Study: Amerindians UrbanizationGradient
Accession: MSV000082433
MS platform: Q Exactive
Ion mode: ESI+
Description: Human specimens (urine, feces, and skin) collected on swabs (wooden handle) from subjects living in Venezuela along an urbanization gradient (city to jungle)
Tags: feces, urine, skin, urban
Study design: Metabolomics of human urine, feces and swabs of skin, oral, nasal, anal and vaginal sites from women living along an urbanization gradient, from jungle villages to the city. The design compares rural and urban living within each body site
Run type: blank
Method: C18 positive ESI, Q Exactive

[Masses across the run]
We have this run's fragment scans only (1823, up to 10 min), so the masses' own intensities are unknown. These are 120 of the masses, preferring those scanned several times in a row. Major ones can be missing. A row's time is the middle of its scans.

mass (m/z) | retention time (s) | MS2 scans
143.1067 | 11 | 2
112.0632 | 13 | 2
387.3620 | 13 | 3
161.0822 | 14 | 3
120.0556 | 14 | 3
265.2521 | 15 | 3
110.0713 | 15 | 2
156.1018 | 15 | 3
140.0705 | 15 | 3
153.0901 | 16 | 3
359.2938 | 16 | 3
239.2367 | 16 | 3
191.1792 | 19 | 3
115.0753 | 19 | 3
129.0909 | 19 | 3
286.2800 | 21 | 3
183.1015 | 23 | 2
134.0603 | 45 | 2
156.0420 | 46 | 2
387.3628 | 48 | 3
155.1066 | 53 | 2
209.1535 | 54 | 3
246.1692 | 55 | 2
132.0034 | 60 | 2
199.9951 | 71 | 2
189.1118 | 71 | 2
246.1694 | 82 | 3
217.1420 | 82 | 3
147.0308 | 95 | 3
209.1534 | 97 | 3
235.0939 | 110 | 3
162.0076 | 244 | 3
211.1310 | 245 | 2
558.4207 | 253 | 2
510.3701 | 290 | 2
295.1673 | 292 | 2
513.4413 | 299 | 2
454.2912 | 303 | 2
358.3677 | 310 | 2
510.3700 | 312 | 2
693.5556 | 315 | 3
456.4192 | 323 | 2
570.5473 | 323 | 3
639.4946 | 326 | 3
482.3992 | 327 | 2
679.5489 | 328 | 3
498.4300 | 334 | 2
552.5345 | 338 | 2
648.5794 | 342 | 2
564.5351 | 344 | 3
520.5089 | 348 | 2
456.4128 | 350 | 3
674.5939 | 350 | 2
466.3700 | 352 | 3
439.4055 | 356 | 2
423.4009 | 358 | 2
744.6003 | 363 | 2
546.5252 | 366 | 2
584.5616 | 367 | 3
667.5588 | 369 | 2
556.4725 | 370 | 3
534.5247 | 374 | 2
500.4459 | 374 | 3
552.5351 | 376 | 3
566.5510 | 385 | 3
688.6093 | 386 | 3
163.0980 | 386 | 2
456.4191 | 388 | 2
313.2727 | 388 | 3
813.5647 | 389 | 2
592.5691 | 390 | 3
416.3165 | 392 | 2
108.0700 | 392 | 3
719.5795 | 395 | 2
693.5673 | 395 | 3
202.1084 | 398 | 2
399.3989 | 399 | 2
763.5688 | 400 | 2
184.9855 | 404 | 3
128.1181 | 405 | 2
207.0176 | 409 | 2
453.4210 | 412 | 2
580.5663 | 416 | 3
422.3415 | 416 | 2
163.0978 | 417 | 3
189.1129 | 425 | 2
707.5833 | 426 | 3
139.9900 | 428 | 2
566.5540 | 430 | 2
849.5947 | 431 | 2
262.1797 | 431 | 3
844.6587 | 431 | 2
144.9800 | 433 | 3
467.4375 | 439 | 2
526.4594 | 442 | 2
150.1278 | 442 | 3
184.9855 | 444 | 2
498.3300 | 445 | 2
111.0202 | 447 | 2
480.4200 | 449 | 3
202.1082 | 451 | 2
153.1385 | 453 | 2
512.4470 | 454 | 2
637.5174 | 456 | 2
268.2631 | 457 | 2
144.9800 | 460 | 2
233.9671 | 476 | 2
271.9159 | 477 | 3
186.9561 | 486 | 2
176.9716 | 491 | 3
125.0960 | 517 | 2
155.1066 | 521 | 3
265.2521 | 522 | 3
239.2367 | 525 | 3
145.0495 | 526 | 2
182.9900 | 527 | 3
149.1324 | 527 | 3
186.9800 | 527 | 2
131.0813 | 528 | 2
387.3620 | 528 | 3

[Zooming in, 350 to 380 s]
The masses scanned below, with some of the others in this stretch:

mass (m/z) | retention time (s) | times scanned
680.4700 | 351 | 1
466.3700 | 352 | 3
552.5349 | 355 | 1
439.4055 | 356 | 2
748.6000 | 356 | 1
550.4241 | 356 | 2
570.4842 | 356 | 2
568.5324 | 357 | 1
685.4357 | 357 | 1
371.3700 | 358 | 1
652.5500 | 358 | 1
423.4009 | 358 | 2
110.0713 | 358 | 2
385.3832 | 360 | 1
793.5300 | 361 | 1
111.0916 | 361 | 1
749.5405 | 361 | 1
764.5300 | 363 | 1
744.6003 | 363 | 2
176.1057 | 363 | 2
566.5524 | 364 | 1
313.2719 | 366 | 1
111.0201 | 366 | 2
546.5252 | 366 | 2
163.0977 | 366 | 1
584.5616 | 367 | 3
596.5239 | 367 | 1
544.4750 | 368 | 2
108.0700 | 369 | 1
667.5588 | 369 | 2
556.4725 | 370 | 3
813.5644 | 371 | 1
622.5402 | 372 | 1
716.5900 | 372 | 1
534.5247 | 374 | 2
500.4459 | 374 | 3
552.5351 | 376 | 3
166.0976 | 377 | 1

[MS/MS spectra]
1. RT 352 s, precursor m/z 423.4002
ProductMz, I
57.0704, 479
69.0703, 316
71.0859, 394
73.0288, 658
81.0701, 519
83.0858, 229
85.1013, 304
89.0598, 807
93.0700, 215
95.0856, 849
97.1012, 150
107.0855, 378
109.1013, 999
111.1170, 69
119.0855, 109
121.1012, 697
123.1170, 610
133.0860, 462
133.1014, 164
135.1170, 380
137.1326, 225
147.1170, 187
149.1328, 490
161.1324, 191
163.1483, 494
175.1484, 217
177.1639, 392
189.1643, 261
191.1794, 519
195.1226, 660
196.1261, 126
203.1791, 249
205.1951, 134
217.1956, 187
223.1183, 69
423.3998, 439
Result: The ion is C31H51+.
Assigned peaks:
- 423.3998 C31H51+ (precursor)
- 217.1956 C16H25+
- 205.1951 C15H25+
- 203.1791 C15H23+
- 191.1794 C14H23+
- 189.1643 C14H21+
- 177.1639 C13H21+
- 175.1484 C13H19+
- 163.1483 C12H19+
- 161.1324 C12H17+
- 149.1328 C11H17+
- 147.1170 C11H15+
- 137.1326 C10H17+
- 135.1170 C10H15+
- 133.1014 C10H13+
- 123.1170 C9H15+
- 121.1012 C9H13+
- 119.0855 C9H11+
- 111.1170 C8H15+
- 109.1013 C8H13+
- 107.0855 C8H11+
- 97.1012 C7H13+
- 95.0856 C7H11+
- 93.0700 C7H9+
- 85.1013 C6H13+
- 83.0858 C6H11+
- 81.0701 C6H9+
- 71.0859 C5H11+
- 69.0703 C5H9+
- 57.0704 C4H9+

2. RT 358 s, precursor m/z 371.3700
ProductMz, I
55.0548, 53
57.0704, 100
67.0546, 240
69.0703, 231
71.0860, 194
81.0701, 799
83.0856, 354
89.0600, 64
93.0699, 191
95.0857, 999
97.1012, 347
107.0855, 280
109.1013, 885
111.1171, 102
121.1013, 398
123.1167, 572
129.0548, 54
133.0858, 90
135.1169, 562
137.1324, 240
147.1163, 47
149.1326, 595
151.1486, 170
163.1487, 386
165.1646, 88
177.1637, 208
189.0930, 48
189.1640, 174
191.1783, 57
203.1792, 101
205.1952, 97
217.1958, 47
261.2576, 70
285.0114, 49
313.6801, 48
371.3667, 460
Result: Small ions: 165.1646 C12H21+, 163.1487 C12H19+, 151.1486 C11H19+, 149.1326 C11H17+, 137.1324 C10H17+, 135.1169 C10H15+, 123.1167 C9H15+, 121.1013 C9H13+, 111.1171 C8H15+, 109.1013 C8H13+, 107.0855 C8H11+, 97.1012 C7H13+, 95.0857 C7H11+, 93.0699 C7H9+, 89.0600 C4H9O2+, 83.0856 C6H11+, 81.0701 C6H9+, 71.0860 C5H11+, 69.0703 C5H9+, 67.0546 C5H7+, 57.0704 C4H9+, 55.0548 C4H7+. Candidate ion formulas, none certain: C24H51S+, score 0.29. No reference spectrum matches.

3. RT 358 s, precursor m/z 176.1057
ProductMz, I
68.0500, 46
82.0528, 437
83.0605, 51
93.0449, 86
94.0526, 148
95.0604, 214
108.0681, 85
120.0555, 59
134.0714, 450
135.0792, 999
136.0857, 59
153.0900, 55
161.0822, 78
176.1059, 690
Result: Small ions: 120.0555 C6H6N3+. Formula: undetermined. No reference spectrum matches.

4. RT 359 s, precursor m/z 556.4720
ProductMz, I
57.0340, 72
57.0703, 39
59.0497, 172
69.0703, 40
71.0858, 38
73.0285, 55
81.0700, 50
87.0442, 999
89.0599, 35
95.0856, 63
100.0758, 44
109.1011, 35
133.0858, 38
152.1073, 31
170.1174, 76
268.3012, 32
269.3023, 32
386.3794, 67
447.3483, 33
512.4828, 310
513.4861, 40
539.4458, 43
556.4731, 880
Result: Formula only (level 4): ion C36H62NO3+; adduct uncertain.
Assigned peaks:
- 556.4731 C36H62NO3+ (precursor)
- 539.4458 C36H59O3+ (loss of NH3)
- 512.4828 C35H62NO+ (loss of CO2)
- 386.3794 C27H48N+ (loss of C9H14O3)
- 170.1174 C9H16NO2+
- 100.0758 C5H10NO+
- 95.0856 C7H11+
- 87.0442 C4H7O2+
- 81.0700 C6H9+
- 73.0285 C3H5O2+
- 59.0497 C3H7O+
- 57.0340 C3H5O+

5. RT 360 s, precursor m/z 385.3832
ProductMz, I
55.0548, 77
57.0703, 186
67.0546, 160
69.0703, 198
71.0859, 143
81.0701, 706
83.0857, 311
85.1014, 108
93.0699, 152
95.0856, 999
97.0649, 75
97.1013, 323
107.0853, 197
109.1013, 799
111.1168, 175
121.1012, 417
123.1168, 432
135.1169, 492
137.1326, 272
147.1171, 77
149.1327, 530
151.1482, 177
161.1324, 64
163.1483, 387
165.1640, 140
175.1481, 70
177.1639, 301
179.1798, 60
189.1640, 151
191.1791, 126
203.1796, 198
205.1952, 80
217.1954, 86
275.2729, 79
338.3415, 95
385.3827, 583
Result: Best ion formula, uncertain: C28H49+.
Chance of each structure:
- Campestanol, CC(C)C(C)CCC(C)C1CCC2C3CCC4CC(O)CCC4(C)C3CCC12C as [M+H-H2O]+ (0.20)
- CC(CCCC(C)(C)C)C1CCC2C3CCC4CC(O)CCC4(C)C3CCC12C as [M+H-H2O]+ (0.07)
- CC(C)CCCC(C)C1CCC2C3CCC4(C)C=CCCC4(C)C3CCC12C as [M+H]+ (0.03)
- other (0.70)
Assigned peaks:
- 385.3827 C28H49+ (precursor)
- 275.2729 C20H35+ (loss of C8H14)
- 217.1954 C16H25+ (loss of C12H24)
- 205.1952 C15H25+ (loss of C13H24)
- 203.1796 C15H23+ (loss of C13H26)
- 191.1791 C14H23+ (loss of C14H26)
- 189.1640 C14H21+ (loss of C14H28)
- 179.1798 C13H23+
- 177.1639 C13H21+
- 175.1481 C13H19+
- 165.1640 C12H21+
- 163.1483 C12H19+
- 161.1324 C12H17+
- 151.1482 C11H19+
- 149.1327 C11H17+
- 147.1171 C11H15+
- 137.1326 C10H17+
- 135.1169 C10H15+
- 123.1168 C9H15+
- 121.1012 C9H13+
- 111.1168 C8H15+
- 109.1013 C8H13+
- 107.0853 C8H11+
- 97.1013 C7H13+
- 95.0856 C7H11+
- 93.0699 C7H9+
- 85.1014 C6H13+
- 83.0857 C6H11+
- 81.0701 C6H9+
- 71.0859 C5H11+
- 69.0703 C5H9+
- 67.0546 C5H7+
- 57.0703 C4H9+
- 55.0548 C4H7+

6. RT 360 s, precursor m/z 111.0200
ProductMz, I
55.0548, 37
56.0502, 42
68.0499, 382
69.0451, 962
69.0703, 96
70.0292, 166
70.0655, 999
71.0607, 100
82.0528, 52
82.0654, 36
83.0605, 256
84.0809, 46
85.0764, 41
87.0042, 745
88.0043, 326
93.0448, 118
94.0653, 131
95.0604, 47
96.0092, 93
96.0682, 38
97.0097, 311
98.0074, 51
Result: Formula: undetermined. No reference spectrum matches.

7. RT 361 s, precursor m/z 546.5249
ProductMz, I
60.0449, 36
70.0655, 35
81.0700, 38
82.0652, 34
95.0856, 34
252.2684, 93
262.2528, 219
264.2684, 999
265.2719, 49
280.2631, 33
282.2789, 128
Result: Level 3: Cer 18:1;O2/18:1 | C36H69NO3 | [M+H-H2O]+. Double-bond positions are not determined.
Assigned peaks:
- 282.2789 C18H36NO+
- 264.2684 C18H34N+
- 262.2528 C18H32N+
- 252.2684 C17H34N+

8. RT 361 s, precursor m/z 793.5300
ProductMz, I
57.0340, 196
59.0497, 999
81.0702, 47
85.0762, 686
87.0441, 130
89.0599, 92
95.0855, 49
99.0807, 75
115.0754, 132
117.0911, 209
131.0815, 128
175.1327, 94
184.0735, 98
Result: Small ions: 131.0815 C5H11N2O2+, 99.0807 C6H11O+, 89.0599 C4H9O2+, 87.0441 C4H7O2+, 85.0762 C4H9N2+, 59.0497 C3H7O+, 57.0340 C3H5O+. Formula: undetermined. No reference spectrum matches.

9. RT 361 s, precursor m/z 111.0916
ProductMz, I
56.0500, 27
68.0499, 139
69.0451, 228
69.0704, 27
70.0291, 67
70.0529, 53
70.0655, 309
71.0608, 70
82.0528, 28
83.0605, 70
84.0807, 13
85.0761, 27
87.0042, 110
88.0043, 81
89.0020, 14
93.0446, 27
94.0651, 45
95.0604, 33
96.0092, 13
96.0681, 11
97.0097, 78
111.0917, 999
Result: The ion is C6H11N2+.
Assigned peaks:
- 111.0917 C6H11N2+ (precursor)
- 95.0604 C5H7N2+ (loss of CH4)
- 94.0651 C6H8N+ (loss of NH3)
- 85.0761 C4H9N2+ (loss of C2H2)
- 84.0807 C5H10N+ (loss of HCN)
- 83.0605 C4H7N2+ (loss of C2H4)
- 71.0608 C3H7N2+ (loss of C3H4)
- 70.0655 C4H8N+ (loss of C2H3N)
- 69.0704 C5H9+ (loss of CH2N2)
- 69.0451 C3H5N2+ (loss of C3H6)
- 68.0499 C4H6N+ (loss of C2H5N)
- 56.0500 C3H6N+ (loss of C3H5N)

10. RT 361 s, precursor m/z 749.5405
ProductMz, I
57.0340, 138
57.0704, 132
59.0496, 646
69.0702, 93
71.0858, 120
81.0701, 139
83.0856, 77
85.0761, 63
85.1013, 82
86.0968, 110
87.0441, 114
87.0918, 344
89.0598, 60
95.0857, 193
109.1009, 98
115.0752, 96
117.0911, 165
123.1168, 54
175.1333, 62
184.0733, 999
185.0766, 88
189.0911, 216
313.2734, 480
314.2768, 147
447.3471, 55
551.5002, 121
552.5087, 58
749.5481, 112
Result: Small ions: 123.1168 C9H15+, 109.1009 C8H13+, 95.0857 C7H11+, 89.0598 C4H9O2+, 87.0918 C4H11N2+, 87.0441 C4H7O2+, 86.0968 C5H12N+, 85.1013 C6H13+, 85.0761 C4H9N2+, 83.0856 C6H11+, 81.0701 C6H9+, 71.0858 C5H11+, 69.0702 C5H9+, 59.0496 C3H7O+, 57.0704 C4H9+, 57.0340 C3H5O+. Formula: undetermined. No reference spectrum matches.

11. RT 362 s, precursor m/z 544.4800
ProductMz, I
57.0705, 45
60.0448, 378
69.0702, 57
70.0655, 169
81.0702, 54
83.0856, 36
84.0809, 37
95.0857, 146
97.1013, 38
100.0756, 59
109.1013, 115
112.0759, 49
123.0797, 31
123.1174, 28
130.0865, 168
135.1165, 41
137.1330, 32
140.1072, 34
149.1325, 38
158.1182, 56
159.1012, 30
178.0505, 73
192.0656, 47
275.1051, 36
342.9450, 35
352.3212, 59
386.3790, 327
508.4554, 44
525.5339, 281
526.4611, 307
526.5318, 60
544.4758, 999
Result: Small ions: 158.1182 C8H16NO2+, 149.1325 C11H17+, 140.1072 C8H14NO+, 137.1330 C10H17+, 135.1165 C10H15+, 130.0865 C6H12NO2+, 123.1174 C9H15+, 109.1013 C8H13+, 97.1013 C7H13+, 95.0857 C7H11+, 84.0809 C5H10N+, 83.0856 C6H11+, 81.0702 C6H9+, 70.0655 C4H8N+, 69.0702 C5H9+, 60.0448 C2H6NO+, 57.0705 C4H9+. Formula: undetermined. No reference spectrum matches.

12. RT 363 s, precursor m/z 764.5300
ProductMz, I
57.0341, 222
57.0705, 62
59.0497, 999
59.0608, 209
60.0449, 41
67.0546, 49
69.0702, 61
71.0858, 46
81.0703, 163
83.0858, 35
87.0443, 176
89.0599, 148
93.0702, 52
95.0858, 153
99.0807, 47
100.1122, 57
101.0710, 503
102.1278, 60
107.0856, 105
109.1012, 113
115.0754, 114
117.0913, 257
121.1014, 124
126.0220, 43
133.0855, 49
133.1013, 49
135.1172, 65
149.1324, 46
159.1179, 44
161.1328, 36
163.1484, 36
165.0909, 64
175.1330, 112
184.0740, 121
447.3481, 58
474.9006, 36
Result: Small ions: 135.1172 C10H15+, 121.1014 C9H13+, 117.0913 C6H13O2+, 109.1012 C8H13+, 107.0856 C8H11+, 102.1278 C6H16N+, 101.0710 C4H9N2O+, 100.1122 C6H14N+, 95.0858 C7H11+, 93.0702 C7H9+, 89.0599 C4H9O2+, 87.0443 C4H7O2+, 81.0703 C6H9+, 69.0702 C5H9+, 59.0608 C2H7N2+, 59.0497 C3H7O+, 57.0705 C4H9+, 57.0341 C3H5O+. Formula: undetermined. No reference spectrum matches.

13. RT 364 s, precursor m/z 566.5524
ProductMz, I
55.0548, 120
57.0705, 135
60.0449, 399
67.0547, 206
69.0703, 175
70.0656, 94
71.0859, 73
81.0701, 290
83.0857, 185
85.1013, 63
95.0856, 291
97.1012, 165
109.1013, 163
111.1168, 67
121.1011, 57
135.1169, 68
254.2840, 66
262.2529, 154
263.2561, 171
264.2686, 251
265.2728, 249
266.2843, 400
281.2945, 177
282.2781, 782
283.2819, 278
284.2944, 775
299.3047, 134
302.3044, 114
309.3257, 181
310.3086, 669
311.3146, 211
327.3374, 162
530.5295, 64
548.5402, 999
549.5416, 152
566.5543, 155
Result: A weak lead: Cer 36:1;O2, C36H71NO3, [M+H]+.
Assigned peaks:
- 566.5543 C36H72NO3+ (precursor)
- 548.5402 C36H70NO2+ (loss of H2O)
- 530.5295 C36H68NO+ (loss of 2 H2O)
- 302.3044 C18H40NO2+
- 284.2944 C18H38NO+
- 282.2781 C18H36NO+
- 266.2843 C18H36N+
- 264.2686 C18H34N+
- 262.2529 C18H32N+
- 254.2840 C17H36N+
- 135.1169 C10H15+
- 121.1011 C9H13+
- 111.1168 C8H15+
- 109.1013 C8H13+
- 97.1012 C7H13+
- 95.0856 C7H11+
- 85.1013 C6H13+
- 83.0857 C6H11+
- 81.0701 C6H9+
- 71.0859 C5H11+
- 70.0656 C4H8N+
- 69.0703 C5H9+
- 67.0547 C5H7+
- 60.0449 C2H6NO+
- 57.0705 C4H9+
- 55.0548 C4H7+

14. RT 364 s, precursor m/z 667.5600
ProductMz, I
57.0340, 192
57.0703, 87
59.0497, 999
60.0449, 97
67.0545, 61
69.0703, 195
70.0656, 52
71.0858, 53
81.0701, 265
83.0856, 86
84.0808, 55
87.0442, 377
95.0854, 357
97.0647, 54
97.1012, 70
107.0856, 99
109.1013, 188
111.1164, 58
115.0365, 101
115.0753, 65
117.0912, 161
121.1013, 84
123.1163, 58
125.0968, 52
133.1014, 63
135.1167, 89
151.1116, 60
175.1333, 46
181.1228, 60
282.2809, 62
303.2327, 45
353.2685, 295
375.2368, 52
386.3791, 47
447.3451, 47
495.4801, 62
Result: Small ions: 135.1167 C10H15+, 133.1014 C10H13+, 125.0968 C8H13O+, 123.1163 C9H15+, 121.1013 C9H13+, 111.1164 C8H15+, 109.1013 C8H13+, 107.0856 C8H11+, 97.1012 C7H13+, 95.0854 C7H11+, 87.0442 C4H7O2+, 84.0808 C5H10N+, 83.0856 C6H11+, 81.0701 C6H9+, 71.0858 C5H11+, 70.0656 C4H8N+, 69.0703 C5H9+, 67.0545 C5H7+, 60.0449 C2H6NO+, 59.0497 C3H7O+, 57.0703 C4H9+, 57.0340 C3H5O+. Candidate ion formulas, none certain: C39H75N2O6+, score 0.21. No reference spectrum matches.

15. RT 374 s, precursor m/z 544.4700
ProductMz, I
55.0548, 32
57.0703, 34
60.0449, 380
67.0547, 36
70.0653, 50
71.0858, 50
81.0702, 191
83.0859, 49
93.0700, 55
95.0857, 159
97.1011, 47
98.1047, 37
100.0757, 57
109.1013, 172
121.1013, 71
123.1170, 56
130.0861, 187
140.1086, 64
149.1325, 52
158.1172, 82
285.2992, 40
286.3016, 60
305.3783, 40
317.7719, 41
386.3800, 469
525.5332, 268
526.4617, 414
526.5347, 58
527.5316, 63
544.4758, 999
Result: Formula C35H61NO3 ([M+H]+), rings plus double bonds: 6. No structure assigned.
Assigned peaks:
- 544.4758 C35H62NO3+ (precursor)
- 526.4617 C35H60NO2+ (loss of H2O)
- 386.3800 C27H48N+ (loss of C8H14O3)
- 158.1172 C8H16NO2+
- 149.1325 C11H17+
- 130.0861 C6H12NO2+
- 123.1170 C9H15+
- 121.1013 C9H13+
- 109.1013 C8H13+
- 100.0757 C5H10NO+
- 97.1011 C7H13+
- 95.0857 C7H11+
- 93.0700 C7H9+
- 83.0859 C6H11+
- 81.0702 C6H9+
- 71.0858 C5H11+
- 70.0653 C4H8N+
- 67.0547 C5H7+
- 60.0449 C2H6NO+
- 57.0703 C4H9+
- 55.0548 C4H7+

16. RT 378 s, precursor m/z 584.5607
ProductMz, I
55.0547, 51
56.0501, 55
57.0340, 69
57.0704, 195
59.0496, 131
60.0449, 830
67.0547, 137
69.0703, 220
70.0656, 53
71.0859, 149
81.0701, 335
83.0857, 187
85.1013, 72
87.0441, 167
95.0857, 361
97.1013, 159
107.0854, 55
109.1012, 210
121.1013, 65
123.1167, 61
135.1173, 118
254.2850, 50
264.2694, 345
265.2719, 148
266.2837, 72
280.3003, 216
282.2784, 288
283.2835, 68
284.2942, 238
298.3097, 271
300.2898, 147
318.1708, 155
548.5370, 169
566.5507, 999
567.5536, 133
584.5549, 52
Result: C36H74NO4+; most likely C36H73NO4 as [M+H]+. No structure assigned.
Assigned peaks:
- 584.5549 C36H74NO4+ (precursor)
- 566.5507 C36H72NO3+ (loss of H2O)
- 548.5370 C36H70NO2+ (loss of 2 H2O)
- 300.2898 C18H38NO2+
- 298.3097 C19H40NO+
- 284.2942 C18H38NO+
- 282.2784 C18H36NO+
- 280.3003 C19H38N+
- 266.2837 C18H36N+
- 264.2694 C18H34N+
- 254.2850 C17H36N+
- 135.1173 C10H15+
- 123.1167 C9H15+
- 121.1013 C9H13+
- 109.1012 C8H13+
- 107.0854 C8H11+
- 97.1013 C7H13+
- 95.0857 C7H11+
- 87.0441 C4H7O2+
- 85.1013 C6H13+
- 83.0857 C6H11+
- 81.0701 C6H9+
- 71.0859 C5H11+
- 70.0656 C4H8N+
- 69.0703 C5H9+
- 67.0547 C5H7+
- 60.0449 C2H6NO+
- 59.0496 C3H7O+
- 57.0704 C4H9+
- 57.0340 C3H5O+
- 56.0501 C3H6N+
- 55.0547 C4H7+

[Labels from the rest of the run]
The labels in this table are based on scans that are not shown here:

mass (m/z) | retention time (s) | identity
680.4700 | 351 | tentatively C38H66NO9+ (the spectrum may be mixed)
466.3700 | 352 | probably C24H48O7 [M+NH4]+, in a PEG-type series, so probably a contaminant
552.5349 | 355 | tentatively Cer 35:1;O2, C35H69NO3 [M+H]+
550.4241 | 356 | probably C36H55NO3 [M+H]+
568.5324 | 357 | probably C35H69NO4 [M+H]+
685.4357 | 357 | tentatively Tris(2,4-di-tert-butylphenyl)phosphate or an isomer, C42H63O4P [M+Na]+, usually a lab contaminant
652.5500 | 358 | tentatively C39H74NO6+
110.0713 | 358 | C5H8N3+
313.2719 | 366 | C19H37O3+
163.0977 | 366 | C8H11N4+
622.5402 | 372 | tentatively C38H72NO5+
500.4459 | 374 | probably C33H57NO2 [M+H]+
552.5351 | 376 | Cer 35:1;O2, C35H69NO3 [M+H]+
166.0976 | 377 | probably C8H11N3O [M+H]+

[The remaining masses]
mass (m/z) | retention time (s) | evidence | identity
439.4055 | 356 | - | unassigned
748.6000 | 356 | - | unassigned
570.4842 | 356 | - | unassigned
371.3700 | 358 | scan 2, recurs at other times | unassigned (perhaps background, or a peak's tail)
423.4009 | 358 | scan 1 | C31H51+
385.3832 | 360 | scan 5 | tentatively C28H49+
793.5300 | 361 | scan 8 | unassigned
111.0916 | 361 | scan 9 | C6H11N2+
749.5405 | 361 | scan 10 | unassigned
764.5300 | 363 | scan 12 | unassigned
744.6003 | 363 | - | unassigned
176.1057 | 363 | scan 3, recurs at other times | unassigned (perhaps background, or a peak's tail)
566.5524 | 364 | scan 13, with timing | tentatively Cer 36:1;O2, C36H71NO3 [M+H]+, though it may just be [M+H-H2O]+ of the molecule that gives 584.5616 (C36H73NO4)
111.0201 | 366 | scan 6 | unassigned
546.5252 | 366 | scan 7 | Cer 18:1;O2/18:1, C36H69NO3 [M+H-H2O]+
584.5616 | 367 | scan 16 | probably C36H73NO4 [M+H]+
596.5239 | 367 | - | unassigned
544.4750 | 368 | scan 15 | probably C35H61NO3 [M+H]+
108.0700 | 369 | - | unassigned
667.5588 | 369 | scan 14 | unassigned
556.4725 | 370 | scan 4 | C36H62NO3+
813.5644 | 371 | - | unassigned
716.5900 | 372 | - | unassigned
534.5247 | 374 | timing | probably [M+H-H2O]+ of the molecule that gives 552.5351 (Cer 35:1;O2)

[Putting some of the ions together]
- At 376 s, 2 masses probably come from one molecule, Cer 35:1;O2 (C35H69NO3): 552.5351 [M+H]+ and 534.5247 [M+H-H2O]+.